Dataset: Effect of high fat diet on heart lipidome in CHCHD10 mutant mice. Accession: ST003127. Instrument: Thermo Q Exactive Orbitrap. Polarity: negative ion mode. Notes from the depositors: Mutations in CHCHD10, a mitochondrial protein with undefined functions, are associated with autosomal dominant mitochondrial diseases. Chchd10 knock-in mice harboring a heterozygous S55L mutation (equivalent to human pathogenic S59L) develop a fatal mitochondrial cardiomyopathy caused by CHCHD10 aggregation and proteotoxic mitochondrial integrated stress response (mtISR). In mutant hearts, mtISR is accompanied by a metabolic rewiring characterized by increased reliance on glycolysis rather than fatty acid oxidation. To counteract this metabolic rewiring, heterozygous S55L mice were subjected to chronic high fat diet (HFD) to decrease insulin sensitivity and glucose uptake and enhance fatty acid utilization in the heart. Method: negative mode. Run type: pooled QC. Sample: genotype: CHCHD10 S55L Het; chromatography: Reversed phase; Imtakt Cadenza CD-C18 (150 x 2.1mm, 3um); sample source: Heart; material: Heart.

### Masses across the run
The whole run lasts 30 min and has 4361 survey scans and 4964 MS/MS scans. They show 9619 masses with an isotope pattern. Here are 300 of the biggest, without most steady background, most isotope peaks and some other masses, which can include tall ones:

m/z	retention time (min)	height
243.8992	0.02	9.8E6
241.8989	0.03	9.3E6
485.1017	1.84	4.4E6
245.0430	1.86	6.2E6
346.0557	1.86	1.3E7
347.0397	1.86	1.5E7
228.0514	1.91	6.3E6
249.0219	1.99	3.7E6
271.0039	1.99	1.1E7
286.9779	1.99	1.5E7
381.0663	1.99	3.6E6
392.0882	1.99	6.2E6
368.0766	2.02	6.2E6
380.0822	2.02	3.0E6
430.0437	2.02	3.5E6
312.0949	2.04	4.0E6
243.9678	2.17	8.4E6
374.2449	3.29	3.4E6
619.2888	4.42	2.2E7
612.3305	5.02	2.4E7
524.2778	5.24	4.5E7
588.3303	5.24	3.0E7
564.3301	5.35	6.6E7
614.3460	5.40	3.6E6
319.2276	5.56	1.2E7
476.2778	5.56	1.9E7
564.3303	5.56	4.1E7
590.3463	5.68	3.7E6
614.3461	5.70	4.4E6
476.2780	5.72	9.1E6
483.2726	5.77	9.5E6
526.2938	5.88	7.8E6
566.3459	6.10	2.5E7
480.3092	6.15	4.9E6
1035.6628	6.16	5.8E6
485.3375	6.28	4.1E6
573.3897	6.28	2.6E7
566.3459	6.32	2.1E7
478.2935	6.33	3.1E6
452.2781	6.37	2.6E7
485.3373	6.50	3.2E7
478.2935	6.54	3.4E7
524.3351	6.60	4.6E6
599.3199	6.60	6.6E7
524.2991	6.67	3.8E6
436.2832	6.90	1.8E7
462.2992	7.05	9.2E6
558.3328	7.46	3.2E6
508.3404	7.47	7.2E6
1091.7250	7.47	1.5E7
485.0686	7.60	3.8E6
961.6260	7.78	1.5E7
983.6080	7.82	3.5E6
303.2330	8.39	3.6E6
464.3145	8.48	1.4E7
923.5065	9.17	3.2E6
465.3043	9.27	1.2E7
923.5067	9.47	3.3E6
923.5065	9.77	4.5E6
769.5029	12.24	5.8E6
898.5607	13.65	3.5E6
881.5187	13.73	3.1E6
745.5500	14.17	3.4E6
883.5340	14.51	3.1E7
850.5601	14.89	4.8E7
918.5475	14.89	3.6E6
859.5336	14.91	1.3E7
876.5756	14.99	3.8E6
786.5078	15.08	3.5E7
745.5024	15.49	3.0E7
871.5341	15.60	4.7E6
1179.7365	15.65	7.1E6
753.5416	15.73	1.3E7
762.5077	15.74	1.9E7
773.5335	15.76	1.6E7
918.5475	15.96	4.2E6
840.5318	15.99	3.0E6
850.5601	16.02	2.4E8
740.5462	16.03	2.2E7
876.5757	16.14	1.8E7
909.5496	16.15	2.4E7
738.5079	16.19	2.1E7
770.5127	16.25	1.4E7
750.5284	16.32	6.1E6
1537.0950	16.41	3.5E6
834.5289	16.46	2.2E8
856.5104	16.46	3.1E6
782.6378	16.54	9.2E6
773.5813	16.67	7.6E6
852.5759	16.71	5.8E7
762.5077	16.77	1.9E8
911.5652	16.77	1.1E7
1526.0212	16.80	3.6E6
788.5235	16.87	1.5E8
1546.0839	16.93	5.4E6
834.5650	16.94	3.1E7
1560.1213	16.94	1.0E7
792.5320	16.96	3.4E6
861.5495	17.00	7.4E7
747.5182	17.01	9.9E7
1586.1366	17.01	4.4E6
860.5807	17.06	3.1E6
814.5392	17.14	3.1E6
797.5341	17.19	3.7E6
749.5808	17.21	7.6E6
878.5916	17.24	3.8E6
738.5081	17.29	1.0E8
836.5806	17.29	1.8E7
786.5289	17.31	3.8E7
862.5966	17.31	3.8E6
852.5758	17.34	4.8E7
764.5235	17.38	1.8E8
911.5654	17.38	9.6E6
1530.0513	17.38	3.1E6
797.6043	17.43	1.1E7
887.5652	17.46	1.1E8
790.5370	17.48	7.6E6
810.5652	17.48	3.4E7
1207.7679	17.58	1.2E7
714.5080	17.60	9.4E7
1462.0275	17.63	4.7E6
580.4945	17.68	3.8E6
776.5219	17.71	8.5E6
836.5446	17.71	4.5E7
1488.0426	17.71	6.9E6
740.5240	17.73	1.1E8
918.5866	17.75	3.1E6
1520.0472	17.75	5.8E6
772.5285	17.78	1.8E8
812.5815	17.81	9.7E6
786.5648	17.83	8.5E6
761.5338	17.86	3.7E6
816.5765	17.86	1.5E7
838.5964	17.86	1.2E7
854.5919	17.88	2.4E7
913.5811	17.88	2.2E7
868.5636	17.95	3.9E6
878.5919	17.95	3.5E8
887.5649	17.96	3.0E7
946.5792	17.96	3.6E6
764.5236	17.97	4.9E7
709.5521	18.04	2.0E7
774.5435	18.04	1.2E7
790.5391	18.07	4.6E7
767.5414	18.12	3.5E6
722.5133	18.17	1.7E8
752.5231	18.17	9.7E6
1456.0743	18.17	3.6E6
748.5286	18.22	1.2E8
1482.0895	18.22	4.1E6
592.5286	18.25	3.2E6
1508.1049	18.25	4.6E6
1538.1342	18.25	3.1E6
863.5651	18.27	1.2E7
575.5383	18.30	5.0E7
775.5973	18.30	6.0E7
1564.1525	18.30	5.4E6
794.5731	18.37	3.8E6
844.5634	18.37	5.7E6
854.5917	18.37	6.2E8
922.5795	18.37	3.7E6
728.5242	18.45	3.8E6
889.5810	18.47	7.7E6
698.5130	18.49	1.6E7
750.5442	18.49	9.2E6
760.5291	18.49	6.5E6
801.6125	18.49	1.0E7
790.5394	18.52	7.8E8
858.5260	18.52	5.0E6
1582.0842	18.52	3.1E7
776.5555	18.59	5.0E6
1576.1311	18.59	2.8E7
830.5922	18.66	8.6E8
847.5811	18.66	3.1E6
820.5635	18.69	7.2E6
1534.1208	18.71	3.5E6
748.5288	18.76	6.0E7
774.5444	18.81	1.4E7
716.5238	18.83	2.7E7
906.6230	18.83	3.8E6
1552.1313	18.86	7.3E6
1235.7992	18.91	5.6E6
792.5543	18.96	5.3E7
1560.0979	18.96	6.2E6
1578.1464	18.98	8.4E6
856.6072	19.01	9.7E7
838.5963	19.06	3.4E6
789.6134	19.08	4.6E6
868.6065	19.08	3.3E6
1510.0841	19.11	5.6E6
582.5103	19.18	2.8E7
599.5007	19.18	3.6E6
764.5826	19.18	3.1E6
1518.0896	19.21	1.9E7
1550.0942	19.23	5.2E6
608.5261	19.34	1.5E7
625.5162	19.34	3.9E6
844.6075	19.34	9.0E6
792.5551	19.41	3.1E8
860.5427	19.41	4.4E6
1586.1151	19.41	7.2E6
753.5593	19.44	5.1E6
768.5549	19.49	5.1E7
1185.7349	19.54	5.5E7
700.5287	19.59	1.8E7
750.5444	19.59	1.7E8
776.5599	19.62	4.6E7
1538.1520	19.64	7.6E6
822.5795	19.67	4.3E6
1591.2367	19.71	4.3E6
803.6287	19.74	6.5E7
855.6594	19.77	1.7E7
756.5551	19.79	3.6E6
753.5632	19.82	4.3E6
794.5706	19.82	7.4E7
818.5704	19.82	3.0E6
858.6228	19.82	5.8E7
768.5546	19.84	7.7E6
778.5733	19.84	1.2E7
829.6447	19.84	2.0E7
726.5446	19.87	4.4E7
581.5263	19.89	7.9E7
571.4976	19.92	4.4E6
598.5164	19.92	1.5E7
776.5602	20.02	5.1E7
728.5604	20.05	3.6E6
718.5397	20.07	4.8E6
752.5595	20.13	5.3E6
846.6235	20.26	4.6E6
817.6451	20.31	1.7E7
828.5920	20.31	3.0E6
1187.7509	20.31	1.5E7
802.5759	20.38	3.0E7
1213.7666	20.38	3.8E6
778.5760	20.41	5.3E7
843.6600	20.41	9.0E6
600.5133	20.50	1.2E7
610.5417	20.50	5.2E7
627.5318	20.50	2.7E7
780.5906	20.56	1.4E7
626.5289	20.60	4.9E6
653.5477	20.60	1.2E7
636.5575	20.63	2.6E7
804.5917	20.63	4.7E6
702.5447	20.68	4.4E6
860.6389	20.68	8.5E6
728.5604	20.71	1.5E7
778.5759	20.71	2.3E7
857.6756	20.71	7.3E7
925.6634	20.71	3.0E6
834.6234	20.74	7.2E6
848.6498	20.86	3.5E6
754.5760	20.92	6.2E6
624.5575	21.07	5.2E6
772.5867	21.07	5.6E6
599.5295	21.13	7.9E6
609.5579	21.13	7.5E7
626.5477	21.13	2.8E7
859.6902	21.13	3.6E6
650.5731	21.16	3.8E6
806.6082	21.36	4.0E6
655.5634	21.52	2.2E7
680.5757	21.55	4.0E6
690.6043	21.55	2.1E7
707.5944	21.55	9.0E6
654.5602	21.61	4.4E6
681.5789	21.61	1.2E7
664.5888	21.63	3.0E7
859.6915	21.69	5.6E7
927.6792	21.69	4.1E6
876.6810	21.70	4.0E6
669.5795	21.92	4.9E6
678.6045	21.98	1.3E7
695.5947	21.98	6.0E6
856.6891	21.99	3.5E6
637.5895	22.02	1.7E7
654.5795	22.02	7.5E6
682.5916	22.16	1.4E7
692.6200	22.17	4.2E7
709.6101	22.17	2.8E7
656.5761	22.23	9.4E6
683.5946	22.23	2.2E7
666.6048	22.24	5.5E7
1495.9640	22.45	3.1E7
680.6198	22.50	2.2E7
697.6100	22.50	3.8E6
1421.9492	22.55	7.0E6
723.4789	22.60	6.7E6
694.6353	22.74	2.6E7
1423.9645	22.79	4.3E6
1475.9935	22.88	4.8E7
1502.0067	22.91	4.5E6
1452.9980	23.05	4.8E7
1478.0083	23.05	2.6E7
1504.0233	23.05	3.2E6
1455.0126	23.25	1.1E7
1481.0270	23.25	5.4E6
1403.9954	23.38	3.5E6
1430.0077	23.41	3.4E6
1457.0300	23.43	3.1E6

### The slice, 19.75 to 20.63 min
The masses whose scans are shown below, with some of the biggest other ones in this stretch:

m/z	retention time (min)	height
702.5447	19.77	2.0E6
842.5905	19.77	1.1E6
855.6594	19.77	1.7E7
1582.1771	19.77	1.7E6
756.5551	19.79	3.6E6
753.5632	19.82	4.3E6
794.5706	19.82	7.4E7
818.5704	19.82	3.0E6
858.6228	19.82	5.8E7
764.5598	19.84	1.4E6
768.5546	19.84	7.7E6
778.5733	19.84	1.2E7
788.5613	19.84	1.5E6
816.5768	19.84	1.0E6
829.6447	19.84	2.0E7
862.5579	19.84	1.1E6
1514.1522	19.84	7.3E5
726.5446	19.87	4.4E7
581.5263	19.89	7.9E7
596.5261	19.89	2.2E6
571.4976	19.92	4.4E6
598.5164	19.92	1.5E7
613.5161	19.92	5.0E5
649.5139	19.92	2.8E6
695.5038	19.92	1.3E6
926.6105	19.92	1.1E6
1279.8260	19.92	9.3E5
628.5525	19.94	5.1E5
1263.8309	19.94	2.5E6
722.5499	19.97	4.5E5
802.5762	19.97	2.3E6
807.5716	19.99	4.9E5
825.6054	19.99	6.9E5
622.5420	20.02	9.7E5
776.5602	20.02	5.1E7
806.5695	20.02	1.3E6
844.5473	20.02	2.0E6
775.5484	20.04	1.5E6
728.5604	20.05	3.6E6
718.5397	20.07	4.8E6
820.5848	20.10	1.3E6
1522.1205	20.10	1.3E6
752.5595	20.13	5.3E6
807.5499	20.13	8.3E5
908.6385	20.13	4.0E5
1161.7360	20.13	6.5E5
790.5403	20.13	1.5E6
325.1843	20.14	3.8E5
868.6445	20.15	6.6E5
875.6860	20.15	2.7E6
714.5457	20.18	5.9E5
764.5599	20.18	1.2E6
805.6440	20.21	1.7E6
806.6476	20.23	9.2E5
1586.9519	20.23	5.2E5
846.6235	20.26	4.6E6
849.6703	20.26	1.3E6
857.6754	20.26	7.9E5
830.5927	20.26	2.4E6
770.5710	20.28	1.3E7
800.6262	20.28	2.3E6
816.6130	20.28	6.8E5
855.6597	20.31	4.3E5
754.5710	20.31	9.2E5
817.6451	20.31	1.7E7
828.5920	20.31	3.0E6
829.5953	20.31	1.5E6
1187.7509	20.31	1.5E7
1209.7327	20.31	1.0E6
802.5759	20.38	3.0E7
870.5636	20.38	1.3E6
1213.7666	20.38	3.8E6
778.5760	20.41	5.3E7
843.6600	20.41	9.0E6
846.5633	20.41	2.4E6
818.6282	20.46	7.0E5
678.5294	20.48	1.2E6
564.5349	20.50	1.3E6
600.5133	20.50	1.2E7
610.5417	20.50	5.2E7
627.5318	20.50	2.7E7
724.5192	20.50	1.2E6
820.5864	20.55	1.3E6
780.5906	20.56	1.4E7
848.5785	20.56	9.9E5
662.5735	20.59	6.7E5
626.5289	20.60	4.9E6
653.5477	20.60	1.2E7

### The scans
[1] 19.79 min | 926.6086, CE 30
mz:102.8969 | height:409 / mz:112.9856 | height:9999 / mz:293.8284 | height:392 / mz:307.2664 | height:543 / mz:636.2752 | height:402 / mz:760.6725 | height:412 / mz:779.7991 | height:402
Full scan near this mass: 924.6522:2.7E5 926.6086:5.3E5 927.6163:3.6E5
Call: Best ion formula, uncertain: C48H90NNaO12P-. Another ion of the same compound would help confirm this. Estimated probability 0.86.
Peak formulas, by exact mass: 112.9856: C2H2NaO4-

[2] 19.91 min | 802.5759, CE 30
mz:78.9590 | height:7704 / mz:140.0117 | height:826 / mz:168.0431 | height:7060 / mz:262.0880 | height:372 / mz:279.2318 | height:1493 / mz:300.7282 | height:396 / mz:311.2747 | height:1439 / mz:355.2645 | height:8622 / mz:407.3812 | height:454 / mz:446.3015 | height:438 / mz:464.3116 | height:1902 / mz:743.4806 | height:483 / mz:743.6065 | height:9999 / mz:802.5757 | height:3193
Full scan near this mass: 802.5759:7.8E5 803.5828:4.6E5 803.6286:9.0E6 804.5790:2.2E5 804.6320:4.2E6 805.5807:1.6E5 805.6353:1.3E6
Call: Best ion formula, uncertain: C47H81NO7P-. Another ion of the same compound would help confirm this. Estimated probability 0.64.
Peak formulas, by exact mass: 78.9590: O3P-; 140.0117: C2H7NO4P-; 168.0431: C4H11NO4P-; 311.2747: C23H35-; 355.2645: C24H35O2-; 802.5757: C47H81NO7P- (precursor)

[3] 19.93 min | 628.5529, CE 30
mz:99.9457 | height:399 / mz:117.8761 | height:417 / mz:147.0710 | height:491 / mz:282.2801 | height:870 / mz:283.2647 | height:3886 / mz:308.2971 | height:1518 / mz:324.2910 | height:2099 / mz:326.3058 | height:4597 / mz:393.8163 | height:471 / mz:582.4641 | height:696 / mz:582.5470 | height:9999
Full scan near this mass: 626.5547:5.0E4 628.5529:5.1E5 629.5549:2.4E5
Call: Composition C37H74NO6-; not identified further. Estimated probability 1.00. Class: Sphingolipids.
Peak formulas, by exact mass: 282.2801: C18H36NO-; 283.2647: C18H35O2-; 324.2910: C20H38NO2-; 326.3058: C20H40NO2-; 582.5470: C36H72NO4-

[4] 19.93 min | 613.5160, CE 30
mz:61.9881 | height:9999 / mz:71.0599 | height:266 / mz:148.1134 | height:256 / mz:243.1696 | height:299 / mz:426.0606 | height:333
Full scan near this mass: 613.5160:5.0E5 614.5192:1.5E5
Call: Formula candidates: C35H69N2O6- 0.71.

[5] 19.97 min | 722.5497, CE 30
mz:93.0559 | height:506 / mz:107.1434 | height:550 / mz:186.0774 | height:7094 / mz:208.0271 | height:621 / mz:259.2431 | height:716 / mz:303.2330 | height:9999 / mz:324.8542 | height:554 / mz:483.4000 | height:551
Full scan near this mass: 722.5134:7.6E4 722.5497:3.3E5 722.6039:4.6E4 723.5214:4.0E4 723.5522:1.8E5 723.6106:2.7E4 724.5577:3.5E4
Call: Best ion formula, uncertain: C42H77NO6P-. Another ion of the same compound would help confirm this. Estimated probability 0.83.
Peak formulas, by exact mass: 93.0559: C3H9O3-; 259.2431: C19H31-; 303.2330: C20H31O2-

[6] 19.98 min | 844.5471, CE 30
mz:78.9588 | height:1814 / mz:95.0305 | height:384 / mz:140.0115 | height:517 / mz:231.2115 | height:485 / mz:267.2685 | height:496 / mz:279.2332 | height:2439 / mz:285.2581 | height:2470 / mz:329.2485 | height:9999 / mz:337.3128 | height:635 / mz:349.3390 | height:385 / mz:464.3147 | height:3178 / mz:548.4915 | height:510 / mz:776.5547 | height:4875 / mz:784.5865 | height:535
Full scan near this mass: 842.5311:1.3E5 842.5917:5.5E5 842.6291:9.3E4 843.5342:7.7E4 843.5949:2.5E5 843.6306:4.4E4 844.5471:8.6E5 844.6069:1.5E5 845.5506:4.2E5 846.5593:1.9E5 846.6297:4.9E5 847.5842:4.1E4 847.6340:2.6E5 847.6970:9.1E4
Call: [M-H+HCOONa]- of PE O-40:6, C45H80NO7P. Another ion of the same compound would help confirm this. Estimated probability 0.93.
Peak formulas, by exact mass: 78.9588: O3P-; 231.2115: C17H27-; 267.2685: C18H35O-; 279.2332: C18H31O2-; 285.2581: C21H33-; 329.2485: C22H33O2-

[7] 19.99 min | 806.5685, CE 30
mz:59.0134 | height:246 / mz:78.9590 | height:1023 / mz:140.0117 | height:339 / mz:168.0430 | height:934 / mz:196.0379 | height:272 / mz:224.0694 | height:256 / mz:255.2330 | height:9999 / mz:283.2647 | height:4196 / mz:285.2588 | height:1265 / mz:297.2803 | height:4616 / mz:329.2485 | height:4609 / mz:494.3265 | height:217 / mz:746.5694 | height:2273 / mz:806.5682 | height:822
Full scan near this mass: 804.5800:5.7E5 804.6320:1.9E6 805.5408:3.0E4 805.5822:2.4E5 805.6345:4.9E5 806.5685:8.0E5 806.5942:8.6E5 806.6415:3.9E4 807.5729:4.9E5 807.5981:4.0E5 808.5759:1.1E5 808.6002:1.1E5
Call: Best ion formula, uncertain: C46H81NO8P-. Estimated probability 0.83. Class: Glycerophospholipids. A better scan would help confirm this. The spectrum may be mixed.
Peak formulas, by exact mass: 78.9590: O3P-; 168.0430: C4H11NO4P-; 255.2330: C16H31O2-; 283.2647: C18H35O2-; 285.2588: C21H33-; 297.2803: C19H37O2-; 329.2485: C22H33O2-; 806.5682: C46H81NO8P- (precursor)

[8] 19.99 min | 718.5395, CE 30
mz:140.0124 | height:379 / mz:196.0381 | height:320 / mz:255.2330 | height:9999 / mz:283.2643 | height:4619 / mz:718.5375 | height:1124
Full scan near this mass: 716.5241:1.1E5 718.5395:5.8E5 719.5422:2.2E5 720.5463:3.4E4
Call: Level 3: PE 16:0_18:0 | C39H78NO8P | [M-H]-.
Peak formulas, by exact mass: 255.2330: C16H31O2-; 283.2643: C18H35O2-; 718.5375: C39H77NO8P- (precursor)

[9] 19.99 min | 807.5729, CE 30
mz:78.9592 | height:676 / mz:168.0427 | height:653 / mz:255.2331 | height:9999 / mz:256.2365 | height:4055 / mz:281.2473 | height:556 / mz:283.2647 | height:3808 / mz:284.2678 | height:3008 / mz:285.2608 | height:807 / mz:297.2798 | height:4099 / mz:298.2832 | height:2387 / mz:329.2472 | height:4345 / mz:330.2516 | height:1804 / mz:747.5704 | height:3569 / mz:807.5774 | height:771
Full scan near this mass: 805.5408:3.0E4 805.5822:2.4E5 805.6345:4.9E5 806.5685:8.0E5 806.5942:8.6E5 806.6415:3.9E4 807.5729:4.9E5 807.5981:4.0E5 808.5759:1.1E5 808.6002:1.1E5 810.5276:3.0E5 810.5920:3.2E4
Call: Best ion formula, uncertain: C46H81NO8P-. What was isolated is the M+1 isotope of that ion. Estimated probability 0.87.

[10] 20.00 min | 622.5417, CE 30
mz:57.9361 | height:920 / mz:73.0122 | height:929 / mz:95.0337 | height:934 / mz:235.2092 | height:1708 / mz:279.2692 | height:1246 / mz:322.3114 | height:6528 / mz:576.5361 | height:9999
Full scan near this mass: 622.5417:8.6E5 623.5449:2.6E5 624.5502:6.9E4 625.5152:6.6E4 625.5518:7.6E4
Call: Composition C38H72NO5-; not identified further. Estimated probability 0.99.
Peak formulas, by exact mass: 279.2692: C19H35O-; 322.3114: C21H40NO-; 576.5361: C37H70NO3-

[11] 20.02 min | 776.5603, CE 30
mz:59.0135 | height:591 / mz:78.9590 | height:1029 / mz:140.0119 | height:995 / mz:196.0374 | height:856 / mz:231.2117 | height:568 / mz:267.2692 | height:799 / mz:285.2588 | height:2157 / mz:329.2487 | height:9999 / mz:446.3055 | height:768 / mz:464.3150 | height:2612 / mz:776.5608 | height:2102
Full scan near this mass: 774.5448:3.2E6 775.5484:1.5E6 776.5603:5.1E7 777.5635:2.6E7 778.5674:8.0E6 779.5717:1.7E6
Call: Appears at about the same time as scan 6, and together they fit one molecule, C45H80NO7P, as [M-H+HCOONa]- there and [M-H]- here. The ion is then C45H79NO7P-.
Peak formulas, by exact mass: 59.0135: C2H3O2-; 78.9590: O3P-; 140.0119: C2H7NO4P-; 196.0374: C5H11NO5P-; 231.2117: C17H27-; 267.2692: C18H35O-; 285.2588: C21H33-; 329.2487: C22H33O2-; 464.3150: C23H47NO6P-; 776.5608: C45H79NO7P- (precursor)

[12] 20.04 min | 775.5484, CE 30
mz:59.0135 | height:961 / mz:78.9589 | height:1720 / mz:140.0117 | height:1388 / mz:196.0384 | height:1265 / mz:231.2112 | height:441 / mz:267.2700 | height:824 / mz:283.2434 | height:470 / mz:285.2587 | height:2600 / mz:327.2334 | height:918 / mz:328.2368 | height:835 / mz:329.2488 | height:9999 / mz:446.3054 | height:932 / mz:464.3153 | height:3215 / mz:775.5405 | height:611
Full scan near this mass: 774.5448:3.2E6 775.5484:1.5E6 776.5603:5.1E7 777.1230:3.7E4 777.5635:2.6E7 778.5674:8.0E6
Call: Tentatively the lipid PE O-40:7 (C45H78NO7P, [M-H]-). What was isolated is the M+1 isotope of that ion. Estimated probability 0.54.

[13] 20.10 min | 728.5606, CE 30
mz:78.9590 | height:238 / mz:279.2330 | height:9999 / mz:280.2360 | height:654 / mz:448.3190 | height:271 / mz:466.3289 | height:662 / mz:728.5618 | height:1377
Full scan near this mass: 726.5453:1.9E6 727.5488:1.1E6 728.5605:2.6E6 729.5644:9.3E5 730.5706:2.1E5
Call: C41H80NO7P, seen as [M-H]-: PE O-36:2.
Peak formulas, by exact mass: 279.2330: C18H31O2-; 448.3190: C23H47NO5P-; 466.3289: C23H49NO6P-; 728.5618: C41H79NO7P- (precursor)

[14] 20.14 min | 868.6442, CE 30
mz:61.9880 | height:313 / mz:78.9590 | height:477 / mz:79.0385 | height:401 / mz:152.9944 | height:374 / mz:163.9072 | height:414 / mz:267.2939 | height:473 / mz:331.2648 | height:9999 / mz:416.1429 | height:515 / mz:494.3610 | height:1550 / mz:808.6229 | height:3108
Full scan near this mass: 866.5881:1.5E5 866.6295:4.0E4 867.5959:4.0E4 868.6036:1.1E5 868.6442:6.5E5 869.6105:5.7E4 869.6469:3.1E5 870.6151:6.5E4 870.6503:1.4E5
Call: Probably PC O-40:4, C48H90NO7P, as [M+HCOO]-. Estimated probability 0.74.
Peak formulas, by exact mass: 78.9590: O3P-; 331.2648: C22H35O2-; 494.3610: C25H53NO6P-; 808.6229: C47H87NO7P-

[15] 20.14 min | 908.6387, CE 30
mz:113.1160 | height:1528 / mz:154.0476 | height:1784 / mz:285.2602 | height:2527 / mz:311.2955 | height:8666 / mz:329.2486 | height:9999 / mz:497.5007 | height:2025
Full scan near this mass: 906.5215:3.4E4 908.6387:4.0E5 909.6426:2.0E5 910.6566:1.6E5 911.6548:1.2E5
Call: [M+HCOO]- of PC 42:5, C50H90NO8P. Estimated probability 0.97.
Peak formulas, by exact mass: 311.2955: C20H39O2-; 329.2486: C22H33O2-

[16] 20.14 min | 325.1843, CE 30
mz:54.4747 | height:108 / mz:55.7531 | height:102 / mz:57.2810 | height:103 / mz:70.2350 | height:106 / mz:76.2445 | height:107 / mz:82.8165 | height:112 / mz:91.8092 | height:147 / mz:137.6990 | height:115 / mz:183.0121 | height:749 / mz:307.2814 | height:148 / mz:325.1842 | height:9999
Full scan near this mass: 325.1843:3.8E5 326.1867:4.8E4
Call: Best ion formula, uncertain: C18H29O3S-. A better scan would help confirm this.

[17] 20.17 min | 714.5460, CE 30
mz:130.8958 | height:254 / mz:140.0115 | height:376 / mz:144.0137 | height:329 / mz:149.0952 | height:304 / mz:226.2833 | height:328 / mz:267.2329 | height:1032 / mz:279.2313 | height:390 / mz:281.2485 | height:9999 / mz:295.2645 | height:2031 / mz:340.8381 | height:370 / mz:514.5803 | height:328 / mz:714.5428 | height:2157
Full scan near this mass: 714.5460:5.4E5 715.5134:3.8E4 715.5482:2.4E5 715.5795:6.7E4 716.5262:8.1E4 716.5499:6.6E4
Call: Ion C40H77NO7P-, likely [M-H]- of C40H78NO7P; structure open. Estimated probability 0.97. Class: Glycerophospholipids.
Peak formulas, by exact mass: 267.2329: C17H31O2-; 281.2485: C18H33O2-; 295.2645: C19H35O2-; 714.5428: C40H77NO7P- (precursor)

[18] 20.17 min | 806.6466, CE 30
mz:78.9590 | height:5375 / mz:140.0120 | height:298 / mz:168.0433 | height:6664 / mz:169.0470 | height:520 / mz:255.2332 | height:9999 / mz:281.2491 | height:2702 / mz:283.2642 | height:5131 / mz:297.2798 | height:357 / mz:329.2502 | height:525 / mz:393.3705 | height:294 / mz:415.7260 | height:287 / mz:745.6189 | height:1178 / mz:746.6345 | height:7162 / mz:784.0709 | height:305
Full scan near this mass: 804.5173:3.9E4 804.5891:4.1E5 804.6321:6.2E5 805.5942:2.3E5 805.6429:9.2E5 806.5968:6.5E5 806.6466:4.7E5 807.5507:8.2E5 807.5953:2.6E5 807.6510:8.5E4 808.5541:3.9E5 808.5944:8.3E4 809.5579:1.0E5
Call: Probably SM 38:0;O2, C43H89N2O6P, as [M+HCOO]-. What was isolated is the M+1 isotope of that ion. Estimated probability 0.81. The spectrum may be mixed.

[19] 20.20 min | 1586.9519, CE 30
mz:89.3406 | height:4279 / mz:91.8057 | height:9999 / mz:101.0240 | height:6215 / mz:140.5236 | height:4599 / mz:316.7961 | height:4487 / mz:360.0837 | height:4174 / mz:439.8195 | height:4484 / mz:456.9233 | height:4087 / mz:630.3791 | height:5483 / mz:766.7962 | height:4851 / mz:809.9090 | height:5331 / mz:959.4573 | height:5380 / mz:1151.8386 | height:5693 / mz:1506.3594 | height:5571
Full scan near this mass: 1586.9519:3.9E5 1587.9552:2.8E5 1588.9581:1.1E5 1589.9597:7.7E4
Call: Ion C77H140N3O30-, likely [M+HCOO]- of C76H139N3O28; structure open. Some main peaks are unassigned, so the spectrum may be mixed.

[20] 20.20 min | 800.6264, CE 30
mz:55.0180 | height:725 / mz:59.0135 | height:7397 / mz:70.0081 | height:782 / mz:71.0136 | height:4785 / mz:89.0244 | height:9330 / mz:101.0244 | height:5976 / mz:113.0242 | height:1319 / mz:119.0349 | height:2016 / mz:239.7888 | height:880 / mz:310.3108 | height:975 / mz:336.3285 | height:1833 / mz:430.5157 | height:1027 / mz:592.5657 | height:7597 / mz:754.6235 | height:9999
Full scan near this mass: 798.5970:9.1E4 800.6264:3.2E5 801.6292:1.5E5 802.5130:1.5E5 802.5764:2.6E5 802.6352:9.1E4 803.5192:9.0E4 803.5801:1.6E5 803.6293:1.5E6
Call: Composition C45H86NO10-; not identified further. Estimated probability 0.98. Class: Sphingolipids.
Peak formulas, by exact mass: 55.0180: C3H3O-; 59.0135: C2H3O2-; 71.0136: C3H3O2-; 89.0244: C3H5O3-; 101.0244: C4H5O3-; 113.0242: C5H5O3-; 119.0349: C4H7O4-; 310.3108: C20H40NO-; 592.5657: C38H74NO3-

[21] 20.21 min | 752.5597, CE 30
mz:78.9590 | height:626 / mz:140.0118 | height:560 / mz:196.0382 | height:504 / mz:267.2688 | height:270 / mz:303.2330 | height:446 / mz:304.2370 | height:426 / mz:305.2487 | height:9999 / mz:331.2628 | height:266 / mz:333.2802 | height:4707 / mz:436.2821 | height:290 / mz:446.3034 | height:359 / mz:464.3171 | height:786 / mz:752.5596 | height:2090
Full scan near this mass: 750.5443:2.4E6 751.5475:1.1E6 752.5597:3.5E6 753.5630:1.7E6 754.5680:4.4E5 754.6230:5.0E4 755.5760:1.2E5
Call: Ion C43H79NO7P-, likely [M-H]- of C43H80NO7P; structure open. Estimated probability 0.98. Class: Glycerophospholipids.
Peak formulas, by exact mass: 78.9590: O3P-; 140.0118: C2H7NO4P-; 196.0382: C5H11NO5P-; 303.2330: C20H31O2-; 305.2487: C20H33O2-; 333.2802: C22H37O2-; 752.5596: C43H79NO7P- (precursor)

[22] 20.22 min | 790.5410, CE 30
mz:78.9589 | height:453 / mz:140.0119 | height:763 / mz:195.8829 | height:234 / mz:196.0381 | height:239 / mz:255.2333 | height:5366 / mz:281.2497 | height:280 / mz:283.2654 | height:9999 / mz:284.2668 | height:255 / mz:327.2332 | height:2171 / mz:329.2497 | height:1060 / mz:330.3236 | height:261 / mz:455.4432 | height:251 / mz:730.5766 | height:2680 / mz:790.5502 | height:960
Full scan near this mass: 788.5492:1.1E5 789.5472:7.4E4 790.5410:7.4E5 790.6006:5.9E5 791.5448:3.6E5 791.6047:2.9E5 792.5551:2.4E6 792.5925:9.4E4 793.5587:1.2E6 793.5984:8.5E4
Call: Fragments are those of a phosphatidylethanolamine. Mass fits PE 18:0_22:6, C45H78NO8P, as [M-H]-. Chain lengths come from the fragments; sn-positions and double-bond positions are open.
Peak formulas, by exact mass: 78.9589: O3P-; 140.0119: C2H7NO4P-; 255.2333: C16H31O2-; 327.2332: C22H31O2-

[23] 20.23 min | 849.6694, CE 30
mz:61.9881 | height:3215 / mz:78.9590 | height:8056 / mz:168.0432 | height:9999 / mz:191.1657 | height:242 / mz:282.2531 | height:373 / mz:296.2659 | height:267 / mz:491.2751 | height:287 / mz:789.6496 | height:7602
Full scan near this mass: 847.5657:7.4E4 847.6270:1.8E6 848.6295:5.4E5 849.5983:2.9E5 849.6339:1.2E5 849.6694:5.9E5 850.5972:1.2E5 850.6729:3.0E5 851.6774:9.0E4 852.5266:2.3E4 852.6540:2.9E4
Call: Composition C46H94N2O9P-; not identified further. Estimated probability 0.93.
Peak formulas, by exact mass: 78.9590: O3P-; 168.0432: C4H11NO4P-; 789.6496: C44H90N2O7P-

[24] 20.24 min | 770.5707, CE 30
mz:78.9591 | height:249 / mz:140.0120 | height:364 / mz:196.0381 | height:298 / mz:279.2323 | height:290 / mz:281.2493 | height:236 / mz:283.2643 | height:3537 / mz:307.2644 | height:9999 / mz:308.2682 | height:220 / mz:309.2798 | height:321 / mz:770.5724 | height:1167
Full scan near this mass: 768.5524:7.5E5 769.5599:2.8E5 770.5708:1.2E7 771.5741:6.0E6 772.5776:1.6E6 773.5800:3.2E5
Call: Fragments are those of a phosphatidylethanolamine. Mass fits PE 18:0_20:2, C43H82NO8P, as [M-H]-.
Peak formulas, by exact mass: 283.2643: C18H35O2-; 307.2644: C20H35O2-; 770.5724: C43H81NO8P- (precursor)

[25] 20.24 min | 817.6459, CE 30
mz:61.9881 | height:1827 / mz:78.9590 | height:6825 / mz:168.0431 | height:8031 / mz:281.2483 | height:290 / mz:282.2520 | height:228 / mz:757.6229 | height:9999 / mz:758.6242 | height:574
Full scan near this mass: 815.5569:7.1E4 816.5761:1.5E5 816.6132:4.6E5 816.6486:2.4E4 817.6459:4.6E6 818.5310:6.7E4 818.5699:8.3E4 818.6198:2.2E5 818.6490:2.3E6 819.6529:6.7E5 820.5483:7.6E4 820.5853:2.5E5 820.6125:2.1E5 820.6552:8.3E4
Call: SM 39:1;O2, C44H89N2O6P, [M+HCOO]-; sphingomyelin by its class-specific fragments.
Peak formulas, by exact mass: 78.9590: O3P-; 168.0431: C4H11NO4P-; 757.6229: C43H86N2O6P-

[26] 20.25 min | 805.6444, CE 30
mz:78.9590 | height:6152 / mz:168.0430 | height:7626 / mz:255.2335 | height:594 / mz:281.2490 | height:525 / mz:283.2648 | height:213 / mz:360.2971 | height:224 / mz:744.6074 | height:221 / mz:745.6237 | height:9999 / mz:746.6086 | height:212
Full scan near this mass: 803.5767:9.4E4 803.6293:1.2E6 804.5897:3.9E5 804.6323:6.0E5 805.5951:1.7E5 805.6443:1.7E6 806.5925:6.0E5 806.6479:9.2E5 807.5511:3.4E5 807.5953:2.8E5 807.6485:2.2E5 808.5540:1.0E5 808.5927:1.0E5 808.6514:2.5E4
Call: SM 38:0;O2, C43H89N2O6P, [M+HCOO]-; sphingomyelin by its class-specific fragments.
Peak formulas, by exact mass: 78.9590: O3P-; 168.0430: C4H11NO4P-; 255.2335: C16H31O2-; 281.2490: C18H33O2-; 745.6237: C42H86N2O6P-

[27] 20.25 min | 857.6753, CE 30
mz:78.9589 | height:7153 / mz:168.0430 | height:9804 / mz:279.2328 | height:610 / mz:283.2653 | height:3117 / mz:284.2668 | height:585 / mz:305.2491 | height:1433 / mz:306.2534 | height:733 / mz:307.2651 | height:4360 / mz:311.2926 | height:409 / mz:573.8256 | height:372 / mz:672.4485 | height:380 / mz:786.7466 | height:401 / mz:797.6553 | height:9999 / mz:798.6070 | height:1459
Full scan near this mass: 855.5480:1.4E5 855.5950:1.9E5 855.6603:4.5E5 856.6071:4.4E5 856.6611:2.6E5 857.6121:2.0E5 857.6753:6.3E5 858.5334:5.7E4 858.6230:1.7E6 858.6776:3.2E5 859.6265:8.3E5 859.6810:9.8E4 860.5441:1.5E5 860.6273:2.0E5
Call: sphingomyelin; SM 42:2;O2; C47H93N2O6P; [M+HCOO]-.
Peak formulas, by exact mass: 78.9589: O3P-; 168.0430: C4H11NO4P-; 279.2328: C18H31O2-; 305.2491: C20H33O2-; 307.2651: C20H35O2-; 797.6553: C46H90N2O6P-

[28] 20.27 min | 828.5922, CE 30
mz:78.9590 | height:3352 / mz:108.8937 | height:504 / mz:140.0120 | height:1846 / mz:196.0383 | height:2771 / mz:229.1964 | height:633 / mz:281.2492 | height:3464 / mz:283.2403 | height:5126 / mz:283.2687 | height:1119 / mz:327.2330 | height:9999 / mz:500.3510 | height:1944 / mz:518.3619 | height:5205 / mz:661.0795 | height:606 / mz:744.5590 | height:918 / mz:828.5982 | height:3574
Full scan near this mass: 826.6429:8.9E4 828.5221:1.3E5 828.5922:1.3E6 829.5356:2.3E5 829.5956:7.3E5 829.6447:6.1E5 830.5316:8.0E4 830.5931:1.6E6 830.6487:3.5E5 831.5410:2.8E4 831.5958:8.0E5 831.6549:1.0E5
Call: Tentatively the lipid PE O-44:8 (C49H84NO7P, [M-H]-). Estimated probability 0.56.
Peak formulas, by exact mass: 78.9590: O3P-; 140.0120: C2H7NO4P-; 196.0383: C5H11NO5P-; 229.1964: C17H25-; 281.2492: C18H33O2-; 327.2330: C22H31O2-; 500.3510: C27H51NO5P-; 518.3619: C27H53NO6P-; 828.5982: C49H83NO7P- (precursor)

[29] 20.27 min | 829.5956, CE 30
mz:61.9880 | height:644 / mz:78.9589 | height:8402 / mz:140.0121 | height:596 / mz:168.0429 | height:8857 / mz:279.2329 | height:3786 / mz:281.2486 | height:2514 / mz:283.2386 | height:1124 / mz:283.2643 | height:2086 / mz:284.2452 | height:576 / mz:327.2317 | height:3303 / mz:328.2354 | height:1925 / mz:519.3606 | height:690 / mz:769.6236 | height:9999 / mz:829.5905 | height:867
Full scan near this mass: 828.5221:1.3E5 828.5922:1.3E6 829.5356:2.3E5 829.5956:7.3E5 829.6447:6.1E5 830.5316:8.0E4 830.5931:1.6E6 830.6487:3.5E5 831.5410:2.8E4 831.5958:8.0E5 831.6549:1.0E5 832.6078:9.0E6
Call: Composition C49H83NO7P-; not identified further. Estimated probability 0.96. Class: Glycerophospholipids. What was isolated is the M+1 isotope of that ion. The spectrum may be mixed.

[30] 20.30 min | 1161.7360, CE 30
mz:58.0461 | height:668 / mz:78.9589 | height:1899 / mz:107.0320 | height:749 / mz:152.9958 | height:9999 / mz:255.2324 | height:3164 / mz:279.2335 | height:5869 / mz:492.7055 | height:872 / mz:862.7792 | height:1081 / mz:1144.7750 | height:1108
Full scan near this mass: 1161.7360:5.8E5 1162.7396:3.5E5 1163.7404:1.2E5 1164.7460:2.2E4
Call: Best ion formula, uncertain: C61H111O16P2-. Estimated probability 0.56. Class: Glycerophospholipids.
Peak formulas, by exact mass: 78.9589: O3P-; 152.9958: C3H6O5P-; 255.2324: C16H31O2-; 279.2335: C18H31O2-; 862.7792: C58H102O4-•
Candidates for C61H112O16P2 [M-H]-, with the chance of each: CCCCCC=CCC=CCCCCCCCC(=O)OCC(O)COP(=O)(O)OCC(O)COP(=O)(O)OCC(COC(=O)CCCCCCCCCCCCCCC)OC(=O)CCCCCCCC=CCC=CCCCCC (6%); CCCCCC=CCC=CCCCCCCCC(=O)OCC(O)COP(=O)(O)OCC(O)COP(=O)(O)OCC(COC(=O)CCCCCCCC=CCC=CCCCCC)OC(=O)CCCCCCCCCCCCCCC (4%); not listed (90%)

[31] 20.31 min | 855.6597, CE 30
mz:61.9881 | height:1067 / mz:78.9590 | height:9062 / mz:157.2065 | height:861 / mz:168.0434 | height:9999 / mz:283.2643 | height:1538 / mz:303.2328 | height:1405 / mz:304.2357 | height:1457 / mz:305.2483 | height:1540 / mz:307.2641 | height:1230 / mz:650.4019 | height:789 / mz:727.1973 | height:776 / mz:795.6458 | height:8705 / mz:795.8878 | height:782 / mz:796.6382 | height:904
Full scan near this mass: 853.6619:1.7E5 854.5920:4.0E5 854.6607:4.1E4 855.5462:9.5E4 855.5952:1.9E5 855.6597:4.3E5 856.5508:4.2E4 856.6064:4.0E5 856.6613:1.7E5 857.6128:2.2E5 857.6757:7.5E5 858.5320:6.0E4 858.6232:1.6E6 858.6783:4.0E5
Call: Composition C48H92N2O8P-; not identified further. Estimated probability 0.96.
Peak formulas, by exact mass: 78.9590: O3P-; 168.0434: C4H11NO4P-; 283.2643: C18H35O2-; 303.2328: C20H31O2-; 305.2483: C20H33O2-; 307.2641: C20H35O2-

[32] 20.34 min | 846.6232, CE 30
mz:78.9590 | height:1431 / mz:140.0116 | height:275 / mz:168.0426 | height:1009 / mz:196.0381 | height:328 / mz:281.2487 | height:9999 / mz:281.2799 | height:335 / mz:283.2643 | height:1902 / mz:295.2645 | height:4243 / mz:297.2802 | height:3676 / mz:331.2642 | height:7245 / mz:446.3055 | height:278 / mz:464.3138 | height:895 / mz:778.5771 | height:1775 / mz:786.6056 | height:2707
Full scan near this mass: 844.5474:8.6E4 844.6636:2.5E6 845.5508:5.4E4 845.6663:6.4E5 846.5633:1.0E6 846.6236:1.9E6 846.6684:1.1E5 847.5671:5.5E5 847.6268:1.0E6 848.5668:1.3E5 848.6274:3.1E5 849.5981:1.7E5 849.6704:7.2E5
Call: Lipid: PC 37:1 (C45H88NO8P, [M+HCOO]-).
Peak formulas, by exact mass: 78.9590: O3P-; 168.0426: C4H11NO4P-; 281.2487: C18H33O2-; 283.2643: C18H35O2-; 295.2645: C19H35O2-; 297.2802: C19H37O2-; 331.2642: C22H35O2-; 464.3138: C23H47NO6P-; 778.5771: C45H81NO7P-

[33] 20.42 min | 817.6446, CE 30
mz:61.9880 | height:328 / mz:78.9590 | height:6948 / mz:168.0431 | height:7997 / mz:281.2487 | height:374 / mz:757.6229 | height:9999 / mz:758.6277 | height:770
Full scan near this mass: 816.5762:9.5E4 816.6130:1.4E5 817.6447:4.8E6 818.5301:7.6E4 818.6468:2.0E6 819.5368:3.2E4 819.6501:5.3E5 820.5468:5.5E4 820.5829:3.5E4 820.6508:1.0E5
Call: SM 39:1;O2, C44H89N2O6P, [M+HCOO]-; sphingomyelin by its class-specific fragments. Only the total of carbons and double bonds is known.
Peak formulas, by exact mass: 78.9590: O3P-; 168.0431: C4H11NO4P-; 757.6229: C43H86N2O6P-

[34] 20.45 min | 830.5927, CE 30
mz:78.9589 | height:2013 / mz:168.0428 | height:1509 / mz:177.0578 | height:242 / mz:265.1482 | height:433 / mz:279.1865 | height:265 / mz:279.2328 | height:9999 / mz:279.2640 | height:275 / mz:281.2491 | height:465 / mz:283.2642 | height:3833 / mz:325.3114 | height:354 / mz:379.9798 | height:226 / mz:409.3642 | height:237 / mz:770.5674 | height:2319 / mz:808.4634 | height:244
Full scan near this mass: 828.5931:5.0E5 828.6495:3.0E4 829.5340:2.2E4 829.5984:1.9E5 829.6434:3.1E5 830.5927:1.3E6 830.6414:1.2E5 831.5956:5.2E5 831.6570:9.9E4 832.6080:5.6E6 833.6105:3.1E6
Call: phosphatidylcholine; PC 18:0_18:2; C44H84NO8P; [M+HCOO]-. Chain lengths come from the fragments; sn-positions and double-bond positions are open.
Peak formulas, by exact mass: 78.9589: O3P-; 168.0428: C4H11NO4P-; 279.2328: C18H31O2-; 281.2491: C18H33O2-; 283.2642: C18H35O2-

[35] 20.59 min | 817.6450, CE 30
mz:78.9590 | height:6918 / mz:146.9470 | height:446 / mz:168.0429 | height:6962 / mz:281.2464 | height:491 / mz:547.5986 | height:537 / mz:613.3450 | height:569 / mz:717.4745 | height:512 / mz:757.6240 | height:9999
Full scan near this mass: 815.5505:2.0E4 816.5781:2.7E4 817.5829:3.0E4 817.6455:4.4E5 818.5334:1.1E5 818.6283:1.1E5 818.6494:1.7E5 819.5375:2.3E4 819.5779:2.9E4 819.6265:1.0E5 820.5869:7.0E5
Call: sphingomyelin; SM 39:1;O2; C44H89N2O6P; [M+HCOO]-. Sum composition; the individual chains are not resolved.
Peak formulas, by exact mass: 78.9590: O3P-; 168.0429: C4H11NO4P-; 757.6240: C43H86N2O6P-

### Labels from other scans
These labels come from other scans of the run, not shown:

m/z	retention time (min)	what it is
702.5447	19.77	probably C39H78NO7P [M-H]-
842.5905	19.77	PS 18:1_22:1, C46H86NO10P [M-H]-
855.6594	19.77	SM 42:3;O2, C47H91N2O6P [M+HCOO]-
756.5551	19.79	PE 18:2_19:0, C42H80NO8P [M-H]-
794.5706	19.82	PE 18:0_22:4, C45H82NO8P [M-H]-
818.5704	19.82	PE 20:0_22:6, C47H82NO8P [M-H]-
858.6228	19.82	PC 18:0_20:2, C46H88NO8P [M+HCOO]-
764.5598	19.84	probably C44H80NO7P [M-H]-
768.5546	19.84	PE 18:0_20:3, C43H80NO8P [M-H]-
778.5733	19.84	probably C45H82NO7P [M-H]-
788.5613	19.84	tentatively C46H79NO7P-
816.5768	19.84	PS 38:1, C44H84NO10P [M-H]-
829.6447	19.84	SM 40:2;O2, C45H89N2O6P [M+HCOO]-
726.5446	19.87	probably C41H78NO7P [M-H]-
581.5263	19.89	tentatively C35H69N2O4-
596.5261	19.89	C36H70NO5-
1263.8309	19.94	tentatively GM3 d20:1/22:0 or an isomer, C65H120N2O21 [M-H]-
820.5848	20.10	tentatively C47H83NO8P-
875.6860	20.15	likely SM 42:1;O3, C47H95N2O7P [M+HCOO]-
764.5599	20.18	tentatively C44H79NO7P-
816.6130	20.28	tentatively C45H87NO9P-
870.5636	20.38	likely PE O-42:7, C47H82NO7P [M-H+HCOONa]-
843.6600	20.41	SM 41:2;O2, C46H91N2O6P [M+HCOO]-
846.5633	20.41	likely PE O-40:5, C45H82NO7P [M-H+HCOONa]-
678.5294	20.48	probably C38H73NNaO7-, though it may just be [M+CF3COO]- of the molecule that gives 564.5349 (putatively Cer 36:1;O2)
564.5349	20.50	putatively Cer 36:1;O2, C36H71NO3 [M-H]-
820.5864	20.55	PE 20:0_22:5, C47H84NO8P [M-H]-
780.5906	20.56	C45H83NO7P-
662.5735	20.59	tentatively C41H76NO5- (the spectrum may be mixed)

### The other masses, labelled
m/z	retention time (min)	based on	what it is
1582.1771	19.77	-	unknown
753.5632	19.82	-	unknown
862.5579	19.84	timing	probably [M-H+HCOONa]- of the molecule that gives 794.5706 (PE 18:0_22:4)
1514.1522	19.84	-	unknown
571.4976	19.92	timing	probably [M+Cl]- of the molecule that gives 581.5263 (tentatively C34H68N2O2)
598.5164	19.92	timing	probably [M+NO3]- of the molecule that gives 581.5263 (tentatively C34H68N2O2)
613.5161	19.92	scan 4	unknown
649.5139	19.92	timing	probably [M+HCOO+HCOONa]- of the molecule that gives 581.5263 (tentatively C34H68N2O2)
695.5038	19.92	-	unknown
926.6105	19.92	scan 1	tentatively C48H90NNaO12P-
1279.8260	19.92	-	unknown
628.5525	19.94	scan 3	C37H74NO6-
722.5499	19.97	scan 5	tentatively C42H77NO6P-
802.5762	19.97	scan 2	tentatively C47H81NO7P-
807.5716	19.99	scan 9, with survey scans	probably an isotope peak of 806.5695
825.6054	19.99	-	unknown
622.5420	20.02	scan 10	C38H72NO5-
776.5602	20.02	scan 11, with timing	probably [M-H]- of the molecule that gives 844.5473 (likely PE O-40:6)
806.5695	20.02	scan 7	tentatively C46H81NO8P- (the spectrum may be mixed)
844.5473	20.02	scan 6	likely PE O-40:6, C45H80NO7P [M-H+HCOONa]-
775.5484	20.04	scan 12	perhaps an isotope peak of C45H77NO7P-
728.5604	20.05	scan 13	putatively PE O-36:2, C41H80NO7P [M-H]-
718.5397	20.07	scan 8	PE 16:0_18:0, C39H78NO8P [M-H]-
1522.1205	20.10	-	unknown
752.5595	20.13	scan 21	probably C43H80NO7P [M-H]-
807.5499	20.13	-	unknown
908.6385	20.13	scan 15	PC 42:5, C50H90NO8P [M+HCOO]-
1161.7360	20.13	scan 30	tentatively C61H111O16P2-
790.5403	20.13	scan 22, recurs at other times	PE 18:0_22:6, C45H78NO8P [M-H]- (perhaps background, or a peak's tail)
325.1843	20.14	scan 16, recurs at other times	tentatively C18H29O3S- (perhaps background, or a peak's tail)
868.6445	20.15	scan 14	likely PC O-40:4, C48H90NO7P [M+HCOO]-
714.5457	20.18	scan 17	probably C40H78NO7P [M-H]-
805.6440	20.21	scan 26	SM 38:0;O2, C43H89N2O6P [M+HCOO]-
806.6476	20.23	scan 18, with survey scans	probably an isotope peak of 805.6440
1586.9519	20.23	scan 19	probably C76H139N3O28 [M+HCOO]- (the spectrum may be mixed)
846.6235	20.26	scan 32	PC 37:1, C45H88NO8P [M+HCOO]-
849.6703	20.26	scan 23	C46H94N2O9P-
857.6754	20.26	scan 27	SM 42:2;O2, C47H93N2O6P [M+HCOO]-
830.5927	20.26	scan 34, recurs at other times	PC 18:0_18:2, C44H84NO8P [M+HCOO]- (perhaps background, or a peak's tail)
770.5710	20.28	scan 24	PE 18:0_20:2, C43H82NO8P [M-H]-
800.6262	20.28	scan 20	C45H86NO10-
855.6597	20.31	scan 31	C48H92N2O8P-
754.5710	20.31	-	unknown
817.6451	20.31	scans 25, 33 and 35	SM 39:1;O2, C44H89N2O6P [M+HCOO]-
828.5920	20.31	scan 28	tentatively PE O-44:8, C49H84NO7P [M-H]-
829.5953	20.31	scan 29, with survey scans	probably an isotope peak of 828.5920
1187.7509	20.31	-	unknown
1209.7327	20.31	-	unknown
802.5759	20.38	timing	probably [M-H]- of the molecule that gives 870.5636 (likely PE O-42:7)
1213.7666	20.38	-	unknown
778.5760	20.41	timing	probably [M-H]- of the molecule that gives 846.5633 (likely PE O-40:5)
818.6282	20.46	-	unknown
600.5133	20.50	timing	probably [M+Cl]- of the molecule that gives 564.5349 (putatively Cer 36:1;O2)
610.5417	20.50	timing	probably [M+HCOO]- of the molecule that gives 564.5349 (putatively Cer 36:1;O2)
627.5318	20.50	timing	probably [M+NO3]- of the molecule that gives 564.5349 (putatively Cer 36:1;O2)
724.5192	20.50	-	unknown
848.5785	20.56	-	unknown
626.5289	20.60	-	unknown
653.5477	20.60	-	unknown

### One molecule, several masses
- At 19.82 min, 2 masses probably come from one molecule, PE 18:0_22:4 (C45H82NO8P): 794.5706 [M-H]- and 862.5579 [M-H+HCOONa]-.
- At 19.89 min, 4 masses probably come from one molecule, C34H68N2O2: 581.5263 [M+HCOO]-, 571.4976 [M+Cl]-, 598.5164 [M+NO3]- and 649.5139 [M+HCOO+HCOONa]-.
- At 20.02 min, 2 masses probably come from one molecule, likely PE O-40:6 (C45H80NO7P): 844.5473 [M-H+HCOONa]- and 776.5602 [M-H]-.
- At 20.38 min, 2 masses probably come from one molecule, likely PE O-42:7 (C47H82NO7P): 870.5636 [M-H+HCOONa]- and 802.5759 [M-H]-.
- At 20.41 min, 2 masses probably come from one molecule, likely PE O-40:5 (C45H82NO7P): 846.5633 [M-H+HCOONa]- and 778.5760 [M-H]-.
- At 20.50 min, 4 masses probably come from one molecule, putatively Cer 36:1;O2 (C36H71NO3): 564.5349 [M-H]-, 610.5417 [M+HCOO]-, 600.5133 [M+Cl]- and 627.5318 [M+NO3]-.